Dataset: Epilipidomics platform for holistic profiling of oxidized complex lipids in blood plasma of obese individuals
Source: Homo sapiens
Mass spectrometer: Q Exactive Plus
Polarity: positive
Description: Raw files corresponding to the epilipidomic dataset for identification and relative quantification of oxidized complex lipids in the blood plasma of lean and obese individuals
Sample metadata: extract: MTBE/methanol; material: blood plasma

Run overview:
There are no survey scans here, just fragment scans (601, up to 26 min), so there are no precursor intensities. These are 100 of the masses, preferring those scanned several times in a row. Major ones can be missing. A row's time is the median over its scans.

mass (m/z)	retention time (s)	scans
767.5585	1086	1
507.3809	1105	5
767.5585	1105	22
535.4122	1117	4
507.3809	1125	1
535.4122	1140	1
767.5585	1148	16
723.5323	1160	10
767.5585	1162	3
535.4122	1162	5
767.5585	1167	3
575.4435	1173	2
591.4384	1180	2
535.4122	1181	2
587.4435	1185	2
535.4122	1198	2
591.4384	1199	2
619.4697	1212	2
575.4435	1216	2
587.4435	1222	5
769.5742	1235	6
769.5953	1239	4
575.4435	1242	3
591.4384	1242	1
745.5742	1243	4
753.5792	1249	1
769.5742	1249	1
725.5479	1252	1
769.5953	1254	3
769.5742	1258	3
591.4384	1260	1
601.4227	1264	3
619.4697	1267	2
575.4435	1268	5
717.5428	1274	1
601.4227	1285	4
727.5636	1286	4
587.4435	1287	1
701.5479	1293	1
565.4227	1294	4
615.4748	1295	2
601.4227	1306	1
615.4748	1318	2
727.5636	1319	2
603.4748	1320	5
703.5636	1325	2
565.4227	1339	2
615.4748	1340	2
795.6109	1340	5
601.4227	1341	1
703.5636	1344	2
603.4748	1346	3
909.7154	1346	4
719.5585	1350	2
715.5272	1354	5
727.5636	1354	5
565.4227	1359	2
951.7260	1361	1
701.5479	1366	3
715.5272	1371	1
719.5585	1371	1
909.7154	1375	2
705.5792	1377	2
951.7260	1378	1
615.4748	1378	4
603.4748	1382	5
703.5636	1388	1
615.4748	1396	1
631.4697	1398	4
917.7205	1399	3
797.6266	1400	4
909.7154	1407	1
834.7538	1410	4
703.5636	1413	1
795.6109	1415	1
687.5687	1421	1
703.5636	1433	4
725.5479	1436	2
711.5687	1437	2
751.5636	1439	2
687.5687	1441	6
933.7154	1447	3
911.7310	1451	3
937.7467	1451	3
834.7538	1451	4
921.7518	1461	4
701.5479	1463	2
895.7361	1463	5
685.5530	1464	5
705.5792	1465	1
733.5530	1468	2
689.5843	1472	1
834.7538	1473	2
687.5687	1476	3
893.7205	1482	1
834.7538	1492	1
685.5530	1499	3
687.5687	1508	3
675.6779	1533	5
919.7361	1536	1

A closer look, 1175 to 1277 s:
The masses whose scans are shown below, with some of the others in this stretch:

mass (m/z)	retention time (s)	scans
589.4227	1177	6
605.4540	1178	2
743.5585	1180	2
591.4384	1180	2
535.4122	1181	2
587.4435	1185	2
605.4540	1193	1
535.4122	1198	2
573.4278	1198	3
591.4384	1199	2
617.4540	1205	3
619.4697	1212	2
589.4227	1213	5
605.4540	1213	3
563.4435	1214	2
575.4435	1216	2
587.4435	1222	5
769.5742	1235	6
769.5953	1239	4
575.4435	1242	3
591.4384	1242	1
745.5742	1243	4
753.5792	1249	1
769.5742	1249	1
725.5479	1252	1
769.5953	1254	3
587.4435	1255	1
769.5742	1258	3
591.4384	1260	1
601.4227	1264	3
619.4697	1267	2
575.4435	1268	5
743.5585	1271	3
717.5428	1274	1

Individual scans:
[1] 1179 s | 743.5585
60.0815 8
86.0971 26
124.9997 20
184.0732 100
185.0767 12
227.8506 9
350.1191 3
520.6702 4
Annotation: Fragments with one fitting formula: 86.0971 C5H12N+, 60.0815 C3H10N+.

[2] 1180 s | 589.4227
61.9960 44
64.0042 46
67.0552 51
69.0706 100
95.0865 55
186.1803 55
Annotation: C32H62O7P+; most likely C32H63O8P as [M+H-H2O]+. No structure assigned. A better scan would help confirm this. (p = 0.77).
Peak assignments: 67.0552 = C5H7+ | 69.0706 = C5H9+ | 95.0865 = C7H11+

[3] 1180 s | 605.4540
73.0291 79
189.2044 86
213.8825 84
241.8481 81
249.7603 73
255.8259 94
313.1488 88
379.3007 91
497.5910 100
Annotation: Best ion formula, uncertain: C33H66O7P+. A better scan would help confirm this. Much of the strong signal is not assigned to this ion.

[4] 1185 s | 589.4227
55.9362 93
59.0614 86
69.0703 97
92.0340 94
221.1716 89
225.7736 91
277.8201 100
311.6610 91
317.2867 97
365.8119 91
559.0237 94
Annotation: Best ion formula, uncertain: C32H62O7P+. A better scan would help confirm this. Much of the strong signal is not assigned to this ion.

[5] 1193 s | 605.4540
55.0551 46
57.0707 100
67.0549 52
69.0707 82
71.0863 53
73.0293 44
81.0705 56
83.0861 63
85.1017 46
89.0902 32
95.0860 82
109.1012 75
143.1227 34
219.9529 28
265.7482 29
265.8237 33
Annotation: Tentatively the lipid PA O-30:1 (C33H65O7P, [M+H]+). A better scan would help confirm this. (p = 0.66).
Peak assignments: 55.0551 = C4H7+ | 57.0707 = C4H9+ | 67.0549 = C5H7+ | 69.0707 = C5H9+ | 71.0863 = C5H11+ | 73.0293 = C3H5O2+ | 81.0705 = C6H9+ | 83.0861 = C6H11+ | 85.1017 = C6H13+ | 95.0860 = C7H11+ | 109.1012 = C8H13+

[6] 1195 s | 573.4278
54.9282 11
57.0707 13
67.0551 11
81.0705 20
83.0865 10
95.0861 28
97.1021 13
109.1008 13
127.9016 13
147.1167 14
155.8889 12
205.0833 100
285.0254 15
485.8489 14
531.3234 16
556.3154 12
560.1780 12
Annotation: Best ion formula, uncertain: C37H58NaO3+. A better scan would help confirm this.

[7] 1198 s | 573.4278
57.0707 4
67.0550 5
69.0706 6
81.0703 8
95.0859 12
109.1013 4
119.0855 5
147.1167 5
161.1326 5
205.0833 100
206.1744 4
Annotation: Best ion formula, uncertain: C37H58NaO3+.

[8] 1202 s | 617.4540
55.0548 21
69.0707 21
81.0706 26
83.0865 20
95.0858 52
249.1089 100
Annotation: Best ion formula, uncertain: C34H66O7P+. A better scan would help confirm this. (p = 0.72).
Peak assignments: 55.0548 = C4H7+ | 69.0707 = C5H9+ | 81.0706 = C6H9+ | 83.0865 = C6H11+ | 95.0858 = C7H11+

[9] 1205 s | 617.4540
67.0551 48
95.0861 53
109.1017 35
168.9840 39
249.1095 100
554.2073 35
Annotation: Best ion formula, uncertain: C34H66O7P+. A better scan would help confirm this.

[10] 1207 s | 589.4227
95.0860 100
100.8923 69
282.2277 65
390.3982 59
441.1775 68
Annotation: Best ion formula, uncertain: C32H62O7P+. A better scan would help confirm this.

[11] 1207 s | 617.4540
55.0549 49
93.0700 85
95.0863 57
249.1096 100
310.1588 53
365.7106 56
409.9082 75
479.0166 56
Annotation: Best ion formula, uncertain: C34H66O7P+. A better scan would help confirm this. Much of the strong signal is not assigned to this ion.

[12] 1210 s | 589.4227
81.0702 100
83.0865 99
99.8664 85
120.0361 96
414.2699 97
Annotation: Best ion formula, uncertain: C32H62O7P+. A better scan would help confirm this.

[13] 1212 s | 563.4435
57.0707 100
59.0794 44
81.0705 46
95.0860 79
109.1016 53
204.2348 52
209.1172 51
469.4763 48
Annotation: C36H60NaO3+; most likely C36H60O3 as [M+Na]+. No structure assigned. (p = 0.74). Class: Steroids and steroid derivatives. A better scan would help confirm this.
Structure candidates for C36H60O3 [M+Na]+, most likely first: 0.12 CC(=O)CCCCCCC(=O)OC1CCC2(C)C(=CCC3C2CCC2(C)C(C(C)CCCC(C)C)CCC32)C1 | 0.11 CC(C)CCCC(C)C1CCC2C3CC=C4CC(OC(=O)CCCCCCCC=O)CCC4(C)C3CCC12C | 0.77 something else
Peak assignments: 57.0707 = C4H9+ | 81.0705 = C6H9+ | 95.0860 = C7H11+ | 109.1016 = C8H13+ | 209.1172 = C12H17O3+

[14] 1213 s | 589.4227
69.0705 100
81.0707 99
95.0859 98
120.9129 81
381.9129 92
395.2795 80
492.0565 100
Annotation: Best ion formula, uncertain: C32H62O7P+. A better scan would help confirm this.

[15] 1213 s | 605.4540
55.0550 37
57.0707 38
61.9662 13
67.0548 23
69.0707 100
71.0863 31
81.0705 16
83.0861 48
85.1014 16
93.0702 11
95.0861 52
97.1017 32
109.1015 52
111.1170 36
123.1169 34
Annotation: Fragments with one fitting formula: 123.1169 C9H15+, 111.1170 C8H15+, 109.1015 C8H13+, 97.1017 C7H13+, 95.0861 C7H11+, 93.0702 C7H9+, 85.1014 C6H13+, 83.0861 C6H11+, 81.0705 C6H9+, 67.0548 C5H7+.

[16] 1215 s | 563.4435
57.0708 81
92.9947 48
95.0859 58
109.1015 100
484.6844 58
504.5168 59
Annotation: C36H60NaO3+; most likely C36H60O3 as [M+Na]+. No structure assigned. (p = 0.74). Class: Steroids and steroid derivatives. A better scan would help confirm this.
Structure candidates for C36H60O3 [M+Na]+, most likely first: 0.12 CC(=O)CCCCCCC(=O)OC1CCC2(C)C(=CCC3C2CCC2(C)C(C(C)CCCC(C)C)CCC32)C1 | 0.11 CC(C)CCCC(C)C1CCC2C3CC=C4CC(OC(=O)CCCCCCCC=O)CCC4(C)C3CCC12C | 0.77 something else
Peak assignments: 57.0708 = C4H9+ | 92.9947 = C3H2NaO2+ | 95.0859 = C7H11+ | 109.1015 = C8H13+

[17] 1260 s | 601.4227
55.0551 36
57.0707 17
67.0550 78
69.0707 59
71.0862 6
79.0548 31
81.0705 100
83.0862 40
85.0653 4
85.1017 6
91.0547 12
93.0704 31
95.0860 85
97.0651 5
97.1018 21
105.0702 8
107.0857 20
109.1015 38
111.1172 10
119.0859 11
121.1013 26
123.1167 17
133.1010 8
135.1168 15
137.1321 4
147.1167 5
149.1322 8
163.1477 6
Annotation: Fragments with one fitting formula: 121.1013 C9H13+, 119.0859 C9H11+, 111.1172 C8H15+, 109.1015 C8H13+, 107.0857 C8H11+, 105.0702 C8H9+, 97.1018 C7H13+, 97.0651 C6H9O+, 95.0860 C7H11+, 93.0704 C7H9+, 91.0547 C7H7+, 85.1017 C6H13+, 83.0862 C6H11+, 81.0705 C6H9+, 79.0548 C6H7+, 71.0862 C5H11+.

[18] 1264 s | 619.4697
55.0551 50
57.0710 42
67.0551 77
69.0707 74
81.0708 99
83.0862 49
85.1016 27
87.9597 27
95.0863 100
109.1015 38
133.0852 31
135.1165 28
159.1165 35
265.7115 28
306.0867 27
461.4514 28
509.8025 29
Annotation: Tentatively the lipid PA O-31:1 (C34H67O7P, [M+H]+). A better scan would help confirm this. (p = 0.69).
Peak assignments: 55.0551 = C4H7+ | 57.0710 = C4H9+ | 67.0551 = C5H7+ | 69.0707 = C5H9+ | 81.0708 = C6H9+ | 83.0862 = C6H11+ | 85.1016 = C6H13+ | 95.0863 = C7H11+ | 109.1015 = C8H13+ | 135.1165 = C10H15+ | 159.1165 = C12H15+

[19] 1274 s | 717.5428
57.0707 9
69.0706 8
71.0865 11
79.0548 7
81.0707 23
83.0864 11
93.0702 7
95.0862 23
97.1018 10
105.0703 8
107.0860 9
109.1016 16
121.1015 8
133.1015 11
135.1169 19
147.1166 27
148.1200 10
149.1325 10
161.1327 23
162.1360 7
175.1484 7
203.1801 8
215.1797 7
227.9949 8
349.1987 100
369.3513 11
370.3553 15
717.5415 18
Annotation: Fragments with one fitting formula: 161.1327 C12H17+, 133.1015 C10H13+, 121.1015 C9H13+, 109.1016 C8H13+, 107.0860 C8H11+, 105.0703 C8H9+, 97.1018 C7H13+, 95.0862 C7H11+, 93.0702 C7H9+, 79.0548 C6H7+.

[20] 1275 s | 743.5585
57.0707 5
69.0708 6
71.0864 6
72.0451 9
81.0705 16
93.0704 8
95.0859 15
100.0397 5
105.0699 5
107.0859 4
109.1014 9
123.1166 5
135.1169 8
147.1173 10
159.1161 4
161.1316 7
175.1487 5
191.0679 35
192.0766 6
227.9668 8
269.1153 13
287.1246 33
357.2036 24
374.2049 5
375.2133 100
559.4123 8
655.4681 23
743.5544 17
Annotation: Best ion formula, uncertain: C47H76NaO5+.

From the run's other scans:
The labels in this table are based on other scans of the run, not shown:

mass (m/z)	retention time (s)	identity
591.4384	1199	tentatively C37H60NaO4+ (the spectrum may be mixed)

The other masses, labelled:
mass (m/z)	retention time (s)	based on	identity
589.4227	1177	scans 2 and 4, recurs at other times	probably C32H63O8P [M+H-H2O]+ (perhaps background, or a peak's tail)
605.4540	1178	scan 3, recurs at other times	tentatively C33H66O7P+ (the spectrum may be mixed) (perhaps background, or a peak's tail)
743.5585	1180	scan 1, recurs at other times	unknown (perhaps background, or a peak's tail)
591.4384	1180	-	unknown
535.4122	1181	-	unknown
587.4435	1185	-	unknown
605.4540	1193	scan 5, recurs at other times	tentatively PA O-30:1, C33H65O7P [M+H]+ (perhaps background, or a peak's tail)
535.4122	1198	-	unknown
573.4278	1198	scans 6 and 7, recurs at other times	tentatively C37H58NaO3+ (perhaps background, or a peak's tail)
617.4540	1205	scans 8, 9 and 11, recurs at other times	tentatively C34H66O7P+ (perhaps background, or a peak's tail)
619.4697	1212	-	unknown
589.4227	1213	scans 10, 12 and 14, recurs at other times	tentatively C32H62O7P+ (perhaps background, or a peak's tail)
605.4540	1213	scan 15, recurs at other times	unknown (perhaps background, or a peak's tail)
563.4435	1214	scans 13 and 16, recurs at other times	probably C36H60O3 [M+Na]+ (perhaps background, or a peak's tail)
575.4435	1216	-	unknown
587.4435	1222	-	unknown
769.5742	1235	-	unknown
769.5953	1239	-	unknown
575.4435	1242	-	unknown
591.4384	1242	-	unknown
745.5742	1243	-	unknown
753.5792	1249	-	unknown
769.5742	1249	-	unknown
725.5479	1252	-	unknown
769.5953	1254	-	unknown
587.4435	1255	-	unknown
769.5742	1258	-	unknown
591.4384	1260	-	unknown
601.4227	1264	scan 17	unknown
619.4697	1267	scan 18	tentatively PA O-31:1, C34H67O7P [M+H]+
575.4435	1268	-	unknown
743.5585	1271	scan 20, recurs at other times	tentatively C47H76NaO5+ (perhaps background, or a peak's tail)
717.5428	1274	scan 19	unknown